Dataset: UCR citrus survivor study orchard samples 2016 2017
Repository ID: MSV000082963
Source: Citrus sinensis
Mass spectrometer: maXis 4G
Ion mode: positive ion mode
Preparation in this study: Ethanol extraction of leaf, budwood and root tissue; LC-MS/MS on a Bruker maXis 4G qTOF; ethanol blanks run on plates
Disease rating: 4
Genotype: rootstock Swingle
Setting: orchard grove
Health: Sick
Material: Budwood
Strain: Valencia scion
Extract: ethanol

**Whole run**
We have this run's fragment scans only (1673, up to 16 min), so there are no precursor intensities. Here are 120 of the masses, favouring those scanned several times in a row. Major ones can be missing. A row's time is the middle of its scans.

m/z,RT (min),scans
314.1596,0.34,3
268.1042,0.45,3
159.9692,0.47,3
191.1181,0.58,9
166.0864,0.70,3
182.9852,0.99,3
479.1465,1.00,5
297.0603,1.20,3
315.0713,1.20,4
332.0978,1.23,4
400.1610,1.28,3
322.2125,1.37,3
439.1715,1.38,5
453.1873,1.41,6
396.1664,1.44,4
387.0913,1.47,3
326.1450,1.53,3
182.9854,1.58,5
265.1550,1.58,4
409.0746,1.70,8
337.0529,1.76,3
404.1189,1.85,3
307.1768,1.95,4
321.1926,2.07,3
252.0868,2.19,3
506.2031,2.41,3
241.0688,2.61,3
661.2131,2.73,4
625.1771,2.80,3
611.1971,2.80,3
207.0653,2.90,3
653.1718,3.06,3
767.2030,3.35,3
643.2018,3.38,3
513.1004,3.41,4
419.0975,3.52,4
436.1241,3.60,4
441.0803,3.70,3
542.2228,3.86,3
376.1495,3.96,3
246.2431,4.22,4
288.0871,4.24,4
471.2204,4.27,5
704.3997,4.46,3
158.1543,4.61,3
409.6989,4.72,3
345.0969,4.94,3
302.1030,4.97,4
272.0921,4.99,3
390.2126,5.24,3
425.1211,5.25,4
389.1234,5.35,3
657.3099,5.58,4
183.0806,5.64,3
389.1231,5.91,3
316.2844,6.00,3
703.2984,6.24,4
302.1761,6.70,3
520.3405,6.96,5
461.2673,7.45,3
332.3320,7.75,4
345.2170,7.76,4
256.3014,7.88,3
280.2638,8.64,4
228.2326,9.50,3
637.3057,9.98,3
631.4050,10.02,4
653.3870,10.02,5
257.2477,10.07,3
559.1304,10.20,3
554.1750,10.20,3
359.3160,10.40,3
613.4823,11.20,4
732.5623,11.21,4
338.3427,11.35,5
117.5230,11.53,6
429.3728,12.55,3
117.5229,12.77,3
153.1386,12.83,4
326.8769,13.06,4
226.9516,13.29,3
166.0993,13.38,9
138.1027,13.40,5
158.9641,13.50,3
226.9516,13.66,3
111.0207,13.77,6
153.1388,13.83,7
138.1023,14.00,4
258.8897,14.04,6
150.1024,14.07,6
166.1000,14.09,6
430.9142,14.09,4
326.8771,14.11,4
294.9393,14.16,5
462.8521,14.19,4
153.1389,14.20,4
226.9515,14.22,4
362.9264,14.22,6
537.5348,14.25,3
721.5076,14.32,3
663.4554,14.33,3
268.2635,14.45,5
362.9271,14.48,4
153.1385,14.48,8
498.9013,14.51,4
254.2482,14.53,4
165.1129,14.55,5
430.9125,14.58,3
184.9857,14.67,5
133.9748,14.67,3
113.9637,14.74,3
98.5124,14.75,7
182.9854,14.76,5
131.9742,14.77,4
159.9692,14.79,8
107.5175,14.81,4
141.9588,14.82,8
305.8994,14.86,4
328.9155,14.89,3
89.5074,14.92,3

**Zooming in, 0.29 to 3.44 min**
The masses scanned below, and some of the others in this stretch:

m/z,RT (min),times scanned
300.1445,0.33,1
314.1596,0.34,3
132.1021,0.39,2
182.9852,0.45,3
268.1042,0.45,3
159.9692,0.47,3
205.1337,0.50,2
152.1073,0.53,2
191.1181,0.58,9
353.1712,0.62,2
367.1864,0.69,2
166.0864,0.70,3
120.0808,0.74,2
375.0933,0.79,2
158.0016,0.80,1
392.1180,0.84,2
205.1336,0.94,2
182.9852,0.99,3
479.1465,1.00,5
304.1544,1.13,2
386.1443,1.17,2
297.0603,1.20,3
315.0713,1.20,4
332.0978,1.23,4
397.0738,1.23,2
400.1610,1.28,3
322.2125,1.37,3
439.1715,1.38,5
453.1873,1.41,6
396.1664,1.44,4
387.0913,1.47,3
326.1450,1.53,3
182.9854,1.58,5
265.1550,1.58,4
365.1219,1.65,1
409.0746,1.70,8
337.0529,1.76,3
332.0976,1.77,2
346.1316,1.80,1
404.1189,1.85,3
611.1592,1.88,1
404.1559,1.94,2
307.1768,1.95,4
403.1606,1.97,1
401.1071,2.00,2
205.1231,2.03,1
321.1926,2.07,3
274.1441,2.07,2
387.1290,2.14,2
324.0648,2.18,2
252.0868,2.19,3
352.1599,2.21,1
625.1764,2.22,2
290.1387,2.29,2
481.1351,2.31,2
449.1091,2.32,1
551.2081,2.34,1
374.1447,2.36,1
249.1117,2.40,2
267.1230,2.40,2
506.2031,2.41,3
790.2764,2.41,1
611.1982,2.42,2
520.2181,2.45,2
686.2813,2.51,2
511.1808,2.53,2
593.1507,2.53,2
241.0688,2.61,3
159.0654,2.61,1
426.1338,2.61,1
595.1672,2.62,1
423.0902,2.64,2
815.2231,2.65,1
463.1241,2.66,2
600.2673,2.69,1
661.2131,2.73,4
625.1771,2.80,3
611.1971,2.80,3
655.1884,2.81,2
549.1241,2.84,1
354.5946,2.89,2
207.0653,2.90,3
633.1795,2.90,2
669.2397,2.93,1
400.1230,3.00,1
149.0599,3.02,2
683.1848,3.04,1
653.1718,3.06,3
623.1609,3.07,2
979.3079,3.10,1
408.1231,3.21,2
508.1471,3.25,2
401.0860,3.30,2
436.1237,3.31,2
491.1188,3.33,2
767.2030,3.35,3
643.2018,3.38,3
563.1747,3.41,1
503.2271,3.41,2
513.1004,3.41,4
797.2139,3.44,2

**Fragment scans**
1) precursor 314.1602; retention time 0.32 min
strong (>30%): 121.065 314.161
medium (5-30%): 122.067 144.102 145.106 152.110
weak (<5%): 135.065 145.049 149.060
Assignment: Ion C15H24NO6+, likely [M+H]+ of C15H23NO6; structure open. Estimated probability 0.95.
Peak assignments: 121.065 C8H9O+ (C7H15NO5 lost) | 144.102 C7H14NO2+ (C8H10O4 lost) | 149.060 C9H9O2+ (C6H15NO4 lost) | 314.161 precursor
Chance of each structure for C15H23NO6 [M+H]+: CNCCc1ccc(OC2OC(CO)C(O)C(O)C2O)cc1 (in silico) (0.19) | none of these (0.81)

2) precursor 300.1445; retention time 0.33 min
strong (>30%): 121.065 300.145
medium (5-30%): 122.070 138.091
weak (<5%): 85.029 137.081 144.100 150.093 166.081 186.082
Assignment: Ion C14H22NO6+, likely [M+H]+ of C14H21NO6; structure open. Estimated probability 0.94.
Peak assignments: 121.065 C8H9O+ (C6H13NO5 lost) | 137.081 C5H13O4+ (C9H9NO2 lost) | 138.091 C8H12NO+ (C6H10O5 lost) | 300.145 precursor
Chance of each structure for C14H21NO6 [M+H]+: NCCc1ccc(OC2OC(CO)C(O)C(O)C2O)cc1 (in silico) (0.15) | none of these (0.85)

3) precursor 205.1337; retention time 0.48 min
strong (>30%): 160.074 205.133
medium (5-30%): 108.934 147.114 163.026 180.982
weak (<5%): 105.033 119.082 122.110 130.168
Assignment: The ion is C12H17N2O+. A better scan would help confirm this.

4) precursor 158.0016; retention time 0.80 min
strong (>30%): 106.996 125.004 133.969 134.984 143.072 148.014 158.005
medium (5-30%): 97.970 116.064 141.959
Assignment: Likely inorganic or metal-containing ion. A better scan would help confirm this. Estimated probability 0.68.

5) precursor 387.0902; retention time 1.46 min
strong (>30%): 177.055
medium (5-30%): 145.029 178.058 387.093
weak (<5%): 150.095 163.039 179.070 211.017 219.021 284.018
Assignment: Ion C16H19O11+, likely [M+H]+ of C16H18O11; structure open. Estimated probability 0.93.
Peak assignments: 145.029 C9H5O2+ | 163.039 C9H7O3+ | 177.055 C10H9O3+ | 387.093 precursor
Chance of each structure for C16H18O11 [M+H]+: O-Feruloylgalactaric acid, COc1cc(C=CC(=O)OC(C(=O)O)C(O)C(O)C(O)C(=O)O)ccc1O (0.29) | none of these (0.71)

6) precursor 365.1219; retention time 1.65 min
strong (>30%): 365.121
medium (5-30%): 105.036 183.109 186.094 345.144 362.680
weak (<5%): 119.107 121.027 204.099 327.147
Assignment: Low-mass fragments fit 119.107 C6H15O2+. No formula scored well. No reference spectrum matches.

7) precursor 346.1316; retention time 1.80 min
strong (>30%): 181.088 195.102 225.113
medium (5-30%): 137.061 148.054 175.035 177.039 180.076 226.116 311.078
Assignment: Ion formula probably C15H24NO6S+. Estimated probability 0.61.
Peak assignments: 137.061 C8H9O2+ | 177.039 C6H9O6+ (C9H15NS lost) | 181.088 C7H17O3S+ (C8H7NO3 lost) | 195.102 C11H15O3+ (C4H9NO3S lost) | 225.113 C12H17O4+ (C3H7NO2S lost)

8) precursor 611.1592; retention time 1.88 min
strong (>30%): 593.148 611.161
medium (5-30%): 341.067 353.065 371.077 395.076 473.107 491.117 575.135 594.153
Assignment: The ion is C27H31O16+. Estimated probability 1.00.
Peak assignments: 341.067 C18H13O7+ | 353.065 C19H13O7+ | 371.077 C19H15O8+ | 473.107 C23H21O11+ (C4H10O5 lost) | 491.117 C23H23O12+ (C4H8O4 lost) | 575.135 C27H27O14+ (2 H2O lost) | 593.148 C27H29O15+ (H2O lost) | 611.161 precursor

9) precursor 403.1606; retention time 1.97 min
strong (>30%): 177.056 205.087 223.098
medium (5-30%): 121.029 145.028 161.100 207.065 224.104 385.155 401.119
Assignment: Losses from the precursor: C6H12O6 to 223.098. Tentative formulas, best first: C19H23N4O6+, score 0.11. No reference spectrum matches.

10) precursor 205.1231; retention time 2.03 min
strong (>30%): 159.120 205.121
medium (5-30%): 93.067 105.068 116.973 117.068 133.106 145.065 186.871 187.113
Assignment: Ion formula probably C13H17O2+.

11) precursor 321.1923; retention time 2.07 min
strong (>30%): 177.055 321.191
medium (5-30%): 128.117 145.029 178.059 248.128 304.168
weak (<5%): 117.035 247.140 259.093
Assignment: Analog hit: Feruloyl agmatine | COc1cc(C=CC(=O)NCCCCN=C(N)N)ccc1O | [M+H]+ | delta +14.0157 | +CH2. Likely C16H24N4O3, observed as [M+H]+. Reads as one more CH2 (methylated form or homolog). Treat the relationship as a lead only.
Peak assignments: 117.035 C8H5O+ | 128.117 C6H14N3+ (C10H11NO3 lost) | 145.029 C9H5O2+ (C7H20N4O lost) | 177.055 C10H9O3+ (C6H16N4 lost) | 248.128 C14H18NO3+ (C2H7N3 lost) | 304.168 C16H22N3O3+ (NH3 lost) | 321.191 precursor

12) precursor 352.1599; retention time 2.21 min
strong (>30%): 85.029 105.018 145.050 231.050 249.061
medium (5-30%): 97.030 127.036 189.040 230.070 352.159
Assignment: Ion C14H26NO9+, likely [M+NH4]+ of C14H22O9; structure open. Estimated probability 0.92.
Peak assignments: 85.029 C4H5O2+ | 105.018 C3H5O4+ | 145.050 C6H9O4+ | 189.040 C7H9O6+ (C7H17NO3 lost) | 249.061 C9H13O8+ (C5H13NO lost) | 352.159 precursor
Chance of each structure for C14H22O9 [M+NH4]+: CC(C)=CCOC1OC(COC(=O)CC(=O)O)C(O)C(O)C1O (in silico) (0.08) | C=CC(C)(C)OC1OC(COC(=O)CC(=O)O)C(O)C(O)C1O (in silico) (0.03) | none of these (0.89)

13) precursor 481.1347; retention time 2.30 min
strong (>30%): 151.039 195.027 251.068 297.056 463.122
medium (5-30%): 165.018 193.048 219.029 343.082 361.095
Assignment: Ion C22H25O12+, likely [M+H]+ of C22H24O12; structure open. A better scan would help confirm this. Estimated probability 0.91.
Peak assignments: 151.039 C8H7O3+ | 165.018 C8H5O4+ | 193.048 C10H9O4+ | 195.027 C9H7O5+ | 219.029 C11H7O5+ | 251.068 C16H11O3+ | 343.082 C18H15O7+ (C4H10O5 lost) | 463.122 C22H23O11+ (H2O lost)

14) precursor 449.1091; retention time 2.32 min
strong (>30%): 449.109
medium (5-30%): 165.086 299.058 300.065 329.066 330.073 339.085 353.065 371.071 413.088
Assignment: The ion is C21H21O11+. Estimated probability 1.00. Class: Flavonoids.
Peak assignments: 299.058 C9H15O11+ (C12H6 lost) | 329.066 C17H13O7+ (C4H8O4 lost) | 339.085 C19H15O6+ (C2H6O5 lost) | 353.065 C19H13O7+ | 413.088 C21H17O9+ (2 H2O lost) | 449.109 precursor

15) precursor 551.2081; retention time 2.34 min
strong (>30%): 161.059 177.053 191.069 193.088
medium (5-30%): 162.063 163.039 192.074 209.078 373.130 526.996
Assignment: Ion formula probably C27H35O12+. Estimated probability 0.79.
Peak assignments: 161.059 C10H9O2+ | 163.039 C9H7O3+ | 177.053 C10H9O3+ | 191.069 C11H11O3+ | 373.130 C20H21O7+ (C7H14O5 lost)

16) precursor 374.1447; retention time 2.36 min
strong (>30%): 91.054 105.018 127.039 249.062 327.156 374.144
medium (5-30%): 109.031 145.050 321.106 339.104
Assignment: Ion formula probably C16H24NO9+. Estimated probability 0.75.
Peak assignments: 91.054 C7H7+ | 105.018 C3H5O4+ | 127.039 C6H7O3+ | 145.050 C6H9O4+ | 249.062 C9H13O8+ (C7H11NO lost) | 339.104 C16H19O8+ (H2O + NH3 lost) | 374.144 precursor

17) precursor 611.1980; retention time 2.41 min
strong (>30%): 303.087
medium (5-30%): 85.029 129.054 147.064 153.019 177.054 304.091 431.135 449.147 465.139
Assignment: The ion is C28H35O15+. Estimated probability 1.00. Class: Flavonoids.
Peak assignments: 85.029 C4H5O2+ | 129.054 C6H9O3+ | 147.064 C6H11O4+ | 153.019 C7H5O4+ | 177.054 C10H9O3+ | 303.087 C16H15O6+ | 431.135 C22H23O9+ (C6H12O6 lost) | 465.139 C22H25O11+ (C6H10O4 lost)

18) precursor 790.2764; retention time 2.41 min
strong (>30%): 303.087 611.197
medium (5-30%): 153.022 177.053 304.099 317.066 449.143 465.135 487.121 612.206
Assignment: [M+NH4]+ of C34H44O20; a weak lead is alpha-Glucosyl Hesperidin, COc1ccc(C2CC(=O)c3c(O)cc(OC4OC(COC5OC(C)C(O)C(O)C5O)C(OC5OC(CO)C(O)C(O)C5O)C(O)C4O)cc3O2)cc1O or something close to it. Estimated probability 0.50. Class: Flavonoids.
Peak assignments: 177.053 C10H9O3+ | 303.087 C16H15O6+ | 317.066 C16H13O7+ | 449.143 C22H25O10+ | 465.135 C22H25O11+ | 612.206 C31H34NO12+

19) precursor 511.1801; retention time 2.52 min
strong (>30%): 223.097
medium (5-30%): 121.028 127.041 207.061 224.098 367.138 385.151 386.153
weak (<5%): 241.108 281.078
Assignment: Ion formula probably C24H31O12+. Estimated probability 0.51.
Peak assignments: 121.028 C7H5O2+ | 223.097 C12H15O4+ | 241.108 C12H17O5+ | 281.078 C17H13O4+ | 367.138 C18H23O8+ (C6H8O4 lost) | 385.151 C18H25O9+ (C6H6O3 lost)

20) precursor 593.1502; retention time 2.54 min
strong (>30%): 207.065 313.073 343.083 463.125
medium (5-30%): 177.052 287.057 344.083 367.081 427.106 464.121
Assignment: Ion C27H29O15+, likely [M+H]+ of C27H28O15; structure open. Estimated probability 0.93. Class: Flavonoids.
Peak assignments: 207.065 C11H11O4+ | 287.057 C15H11O6+ | 313.073 C17H13O6+ | 343.083 C18H15O7+ | 367.081 C20H15O7+ | 427.106 C15H23O14+ (C12H6O lost) | 463.125 C22H23O11+ (C5H6O4 lost)

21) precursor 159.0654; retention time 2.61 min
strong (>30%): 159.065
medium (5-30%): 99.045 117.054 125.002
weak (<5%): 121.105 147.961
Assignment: The ion is C7H11O4+. Possibly formed in the source. Estimated probability 0.99.
Peak assignments: 99.045 C5H7O2+ (C2H4O2 lost) | 117.054 C5H9O3+ (C2H2O lost) | 159.065 precursor

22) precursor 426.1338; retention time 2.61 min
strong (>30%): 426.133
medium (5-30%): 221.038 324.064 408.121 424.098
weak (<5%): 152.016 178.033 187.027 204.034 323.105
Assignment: Losses from the precursor: H2O to 408.121. No formula scored well. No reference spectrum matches.

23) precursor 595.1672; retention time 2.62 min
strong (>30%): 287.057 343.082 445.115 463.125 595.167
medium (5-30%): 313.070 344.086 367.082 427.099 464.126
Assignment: The ion is C27H31O15+. Estimated probability 1.00.
Peak assignments: 313.070 C17H13O6+ | 343.082 C18H15O7+ | 367.082 C20H15O7+ | 427.099 C22H19O9+ (C5H12O6 lost) | 463.125 C22H23O11+ (C5H8O4 lost) | 595.167 precursor

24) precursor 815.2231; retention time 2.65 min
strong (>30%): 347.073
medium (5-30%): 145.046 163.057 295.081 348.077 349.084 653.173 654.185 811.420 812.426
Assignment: Ion formula probably C35H43O22+. Estimated probability 0.84.
Peak assignments: 295.081 C14H15O7+ | 347.073 C17H15O8+ | 349.084 C24H13O3+ | 653.173 C29H33O17+ (C6H10O5 lost)

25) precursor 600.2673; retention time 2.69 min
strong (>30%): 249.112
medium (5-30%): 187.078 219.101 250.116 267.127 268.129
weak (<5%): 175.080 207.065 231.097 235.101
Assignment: The ion is C28H42NO13+. Estimated probability 1.00.
Peak assignments: 207.065 C11H11O4+ | 219.101 C13H15O3+ | 249.112 C14H17O4+

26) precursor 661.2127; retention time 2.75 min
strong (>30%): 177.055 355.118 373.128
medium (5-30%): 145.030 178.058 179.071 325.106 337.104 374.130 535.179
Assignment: The ion is C32H37O15+. Estimated probability 0.98.
Peak assignments: 177.055 C10H9O3+ | 179.071 C10H11O3+ | 325.106 C19H17O5+ | 337.104 C20H17O5+ | 355.118 C20H19O6+ | 373.128 C20H21O7+ | 535.179 C26H31O12+ (C6H6O3 lost)

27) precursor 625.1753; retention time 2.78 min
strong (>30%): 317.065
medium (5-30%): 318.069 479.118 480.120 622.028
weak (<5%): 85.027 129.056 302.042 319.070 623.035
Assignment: isorhamnetin-3-O-rutinoside, C28H32O16, [M+H]+, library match (level 2). SMILES COc1cc(-c2oc3cc(O)cc(O)c3c(=O)c2OC2OC(COC3OC(C)C(O)C(O)C3O)C(O)C(O)C2O)ccc1O Could also be Isorhamnetin 3-O-neohesperidoside (COc1cc(-c2oc3cc(O)cc(O)c3c(=O)c2OC2OC(CO)C(O)C(O)C2OC2OC(C)C(O)C(O)C2O)ccc1O).
Peak assignments: 85.027 C4H5O2+ | 317.065 C16H13O7+ | 479.118 C22H23O12+ (C6H10O4 lost)

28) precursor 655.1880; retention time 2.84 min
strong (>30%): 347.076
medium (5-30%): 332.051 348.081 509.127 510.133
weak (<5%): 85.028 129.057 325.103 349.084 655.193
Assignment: The ion is C29H35O17+. Estimated probability 1.00. Class: Flavonoids.
Peak assignments: 347.076 C17H15O8+ | 509.127 C23H25O13+ (C6H10O4 lost) | 655.193 precursor

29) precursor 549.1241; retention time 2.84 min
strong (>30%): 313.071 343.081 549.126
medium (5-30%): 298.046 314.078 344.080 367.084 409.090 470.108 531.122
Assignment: Ion C25H25O14+, likely [M+H]+ of C25H24O14; structure open. Estimated probability 0.92.
Peak assignments: 313.071 C17H13O6+ | 343.081 C18H15O7+ | 409.090 C22H17O8+ (C3H8O6 lost) | 549.126 precursor

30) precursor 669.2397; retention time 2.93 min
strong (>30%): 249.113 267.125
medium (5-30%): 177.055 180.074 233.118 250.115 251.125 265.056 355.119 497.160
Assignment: Ion C31H41O16+, likely [M+H]+ of C31H40O16; structure open. Estimated probability 0.92.
Peak assignments: 177.055 C10H9O3+ | 233.118 C14H17O3+ | 249.113 C14H17O4+ | 251.125 C14H19O4+ | 265.056 C9H13O9+ | 355.119 C20H19O6+
Chance of each structure for C31H40O16 [M+H]+: COc1cc(C2c3c(cc(OC)c(O)c3OC)CC(CO)C2COC2OC(COC(=O)CC(=O)O)C(O)C(O)C2O)cc(OC)c1O (in silico) (0.16) | COc1cc(C2c3c(cc(OC)c(O)c3OC)CC(COC3OC(COC(=O)CC(=O)O)C(O)C(O)C3O)C2CO)cc(OC)c1O (in silico) (0.04) | none of these (0.80)

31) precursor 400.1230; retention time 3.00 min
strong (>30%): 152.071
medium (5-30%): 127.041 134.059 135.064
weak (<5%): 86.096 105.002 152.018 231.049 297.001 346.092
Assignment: Ion C17H22NO10+, likely [M+H]+ of C17H21NO10; structure open. Estimated probability 0.91.
Peak assignments: 134.059 C8H8NO+ | 135.064 C5H11O4+ | 152.018 C3H6NO6+ | 152.071 C8H10NO2+
Chance of each structure for C17H21NO10 [M+H]+: CNc1ccccc1C(=O)OC1OC(COC(=O)CC(=O)O)C(O)C(O)C1O (in silico) (0.14) | none of these (0.86)

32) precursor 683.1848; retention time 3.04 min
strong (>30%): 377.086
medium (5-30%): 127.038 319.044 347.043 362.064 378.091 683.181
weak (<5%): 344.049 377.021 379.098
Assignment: Ion C30H35O18+, likely [M+H]+ of C30H34O18; structure open. Estimated probability 0.94.
Peak assignments: 127.038 C6H7O3+ | 319.044 C15H11O8+ | 347.043 C9H15O14+ | 377.086 C18H17O9+ | 683.181 precursor

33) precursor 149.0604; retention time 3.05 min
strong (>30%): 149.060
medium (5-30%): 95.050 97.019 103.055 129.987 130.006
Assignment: Ion formula probably C9H9O2+.

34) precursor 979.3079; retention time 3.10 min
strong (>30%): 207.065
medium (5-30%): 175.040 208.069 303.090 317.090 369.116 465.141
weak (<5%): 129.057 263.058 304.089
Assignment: Ion C45H55O24+, likely [M+H]+ of C45H54O24; structure open. Estimated probability 0.93.
Peak assignments: 175.040 C10H7O3+ | 207.065 C11H11O4+ | 303.090 C9H19O11+ | 369.116 C17H21O9+

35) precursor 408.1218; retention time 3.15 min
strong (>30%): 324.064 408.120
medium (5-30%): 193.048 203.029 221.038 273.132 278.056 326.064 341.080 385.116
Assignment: Tentative formulas, best first: C16H21F3N3O4S+, score 0.82; C18H22N3O6S+, score 0.16. The first would be C16H20F3N3O4S as [M+H]+. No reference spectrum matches.

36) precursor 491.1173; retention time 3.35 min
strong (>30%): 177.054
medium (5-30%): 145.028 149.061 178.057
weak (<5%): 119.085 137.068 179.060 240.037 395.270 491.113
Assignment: The ion is C23H23O12+. Estimated probability 0.98. Class: Cinnamic acids and derivatives.
Peak assignments: 145.028 C9H5O2+ | 177.054 C10H9O3+ | 491.113 precursor

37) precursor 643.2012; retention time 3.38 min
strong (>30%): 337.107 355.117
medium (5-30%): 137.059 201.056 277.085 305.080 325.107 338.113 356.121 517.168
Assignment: The ion is C32H35O14+. Estimated probability 0.98.
Peak assignments: 137.059 C8H9O2+ | 277.085 C18H13O3+ | 305.080 C19H13O4+ | 325.107 C19H17O5+ | 337.107 C20H17O5+ | 355.117 C20H19O6+ | 517.168 C26H29O11+ (C6H6O3 lost)

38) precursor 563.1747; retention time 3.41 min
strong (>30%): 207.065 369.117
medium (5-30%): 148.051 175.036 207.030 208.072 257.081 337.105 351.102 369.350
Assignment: Ion C27H31O13+, likely [M+H]+ of C27H30O13; structure open. Estimated probability 0.79.
Peak assignments: 207.065 C11H11O4+ | 257.081 C15H13O4+ | 337.105 C20H17O5+ | 351.102 C24H15O3+ | 369.117 C17H21O9+ (C10H10O4 lost)

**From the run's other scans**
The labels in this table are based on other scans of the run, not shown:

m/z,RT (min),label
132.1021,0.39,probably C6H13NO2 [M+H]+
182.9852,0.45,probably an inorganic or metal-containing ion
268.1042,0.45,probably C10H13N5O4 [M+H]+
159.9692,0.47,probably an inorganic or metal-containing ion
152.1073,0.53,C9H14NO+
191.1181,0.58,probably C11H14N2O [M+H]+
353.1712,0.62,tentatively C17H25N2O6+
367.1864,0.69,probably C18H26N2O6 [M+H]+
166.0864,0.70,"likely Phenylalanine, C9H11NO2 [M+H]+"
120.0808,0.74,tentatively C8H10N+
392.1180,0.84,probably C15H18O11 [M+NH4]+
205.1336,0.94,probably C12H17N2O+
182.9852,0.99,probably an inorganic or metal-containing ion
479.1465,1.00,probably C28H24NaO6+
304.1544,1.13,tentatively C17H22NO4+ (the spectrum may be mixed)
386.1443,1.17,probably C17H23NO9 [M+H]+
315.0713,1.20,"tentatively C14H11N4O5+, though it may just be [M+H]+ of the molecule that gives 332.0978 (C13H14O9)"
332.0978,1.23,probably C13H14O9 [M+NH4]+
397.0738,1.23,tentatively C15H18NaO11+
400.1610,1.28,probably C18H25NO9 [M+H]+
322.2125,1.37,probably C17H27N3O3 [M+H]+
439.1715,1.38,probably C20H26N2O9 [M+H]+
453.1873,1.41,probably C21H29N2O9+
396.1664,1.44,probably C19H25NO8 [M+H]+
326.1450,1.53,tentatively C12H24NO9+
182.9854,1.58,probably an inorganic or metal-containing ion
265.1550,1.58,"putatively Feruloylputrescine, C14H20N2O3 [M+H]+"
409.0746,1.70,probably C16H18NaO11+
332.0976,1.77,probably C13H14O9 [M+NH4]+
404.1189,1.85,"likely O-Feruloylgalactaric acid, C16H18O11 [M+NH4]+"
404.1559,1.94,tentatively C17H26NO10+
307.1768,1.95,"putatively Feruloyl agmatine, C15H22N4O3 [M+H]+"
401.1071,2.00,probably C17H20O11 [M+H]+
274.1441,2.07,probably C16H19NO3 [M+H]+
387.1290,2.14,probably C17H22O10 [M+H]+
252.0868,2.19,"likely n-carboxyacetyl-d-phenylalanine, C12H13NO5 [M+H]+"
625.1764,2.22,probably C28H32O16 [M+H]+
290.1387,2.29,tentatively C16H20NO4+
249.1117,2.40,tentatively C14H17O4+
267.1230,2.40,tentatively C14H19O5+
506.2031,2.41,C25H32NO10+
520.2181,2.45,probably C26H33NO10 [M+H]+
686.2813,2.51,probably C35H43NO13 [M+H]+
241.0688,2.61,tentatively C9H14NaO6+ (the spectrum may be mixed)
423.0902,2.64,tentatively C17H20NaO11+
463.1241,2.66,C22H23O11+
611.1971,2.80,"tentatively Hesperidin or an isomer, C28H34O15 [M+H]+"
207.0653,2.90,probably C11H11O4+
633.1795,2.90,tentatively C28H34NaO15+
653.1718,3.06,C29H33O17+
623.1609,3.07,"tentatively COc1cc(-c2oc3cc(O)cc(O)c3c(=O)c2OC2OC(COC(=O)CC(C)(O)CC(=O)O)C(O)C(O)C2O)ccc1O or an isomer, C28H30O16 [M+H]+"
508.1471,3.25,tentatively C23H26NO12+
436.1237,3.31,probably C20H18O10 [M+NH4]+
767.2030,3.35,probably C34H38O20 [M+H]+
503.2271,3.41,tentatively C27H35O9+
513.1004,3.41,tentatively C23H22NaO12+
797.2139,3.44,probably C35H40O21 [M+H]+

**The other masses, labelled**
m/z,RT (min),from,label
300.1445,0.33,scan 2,probably C14H21NO6 [M+H]+
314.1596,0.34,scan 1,probably C15H23NO6 [M+H]+
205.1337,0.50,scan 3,probably C12H17N2O+
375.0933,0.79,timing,probably [M+H]+ of the molecule that gives 392.1180 (C15H18O11)
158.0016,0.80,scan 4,probably an inorganic or metal-containing ion
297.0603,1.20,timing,probably [M+H-H2O]+ of the molecule that gives 332.0978 (C13H14O9)
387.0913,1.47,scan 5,probably C16H18O11 [M+H]+
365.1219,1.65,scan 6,unknown
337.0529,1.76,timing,probably [M+Na]+ of the molecule that gives 332.0976 (C13H14O9)
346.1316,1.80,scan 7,tentatively C15H24NO6S+
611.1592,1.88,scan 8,C27H31O16+
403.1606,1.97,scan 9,unknown
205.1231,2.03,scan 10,tentatively C13H17O2+
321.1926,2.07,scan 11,probably C16H24N4O3 [M+H]+
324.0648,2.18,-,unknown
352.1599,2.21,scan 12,probably C14H22O9 [M+NH4]+
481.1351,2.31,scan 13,probably C22H24O12 [M+H]+
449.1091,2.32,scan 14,C21H21O11+
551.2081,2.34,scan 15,tentatively C27H35O12+
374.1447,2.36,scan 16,tentatively C16H24NO9+
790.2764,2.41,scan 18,"tentatively alpha-Glucosyl Hesperidin or an isomer, C34H44O20 [M+NH4]+"
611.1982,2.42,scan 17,C28H35O15+
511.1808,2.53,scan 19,tentatively C24H31O12+
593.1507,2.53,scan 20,probably C27H28O15 [M+H]+
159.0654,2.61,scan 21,C7H11O4+
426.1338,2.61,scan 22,unknown
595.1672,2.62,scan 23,C27H31O15+
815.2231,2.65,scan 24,tentatively C35H43O22+
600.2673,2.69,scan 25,C28H42NO13+
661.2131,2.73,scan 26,C32H37O15+
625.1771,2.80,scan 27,"putatively isorhamnetin-3-O-rutinoside or an isomer, C28H32O16 [M+H]+"
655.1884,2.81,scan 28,C29H35O17+
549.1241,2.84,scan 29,probably C25H24O14 [M+H]+
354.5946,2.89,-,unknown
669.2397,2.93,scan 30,probably C31H40O16 [M+H]+
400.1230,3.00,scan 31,probably C17H21NO10 [M+H]+
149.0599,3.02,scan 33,tentatively C9H9O2+
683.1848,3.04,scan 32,probably C30H34O18 [M+H]+
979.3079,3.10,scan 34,probably C45H54O24 [M+H]+
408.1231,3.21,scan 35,unknown
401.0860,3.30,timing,probably [M+H-H2O]+ of the molecule that gives 436.1237 (C20H18O10)
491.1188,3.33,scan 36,C23H23O12+
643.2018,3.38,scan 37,C32H35O14+
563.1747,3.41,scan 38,probably C27H30O13 [M+H]+

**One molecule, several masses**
- At 0.84 min, 2 masses probably come from one molecule, C15H18O11: 392.1180 [M+NH4]+ and 375.0933 [M+H]+.
- At 1.23 min, 2 masses probably come from one molecule, C13H14O9: 332.0978 [M+NH4]+ and 297.0603 [M+H-H2O]+.
- At 1.77 min, 2 masses probably come from one molecule, C13H14O9: 332.0976 [M+NH4]+ and 337.0529 [M+Na]+.
- At 3.31 min, 2 masses probably come from one molecule, C20H18O10: 436.1237 [M+NH4]+ and 401.0860 [M+H-H2O]+.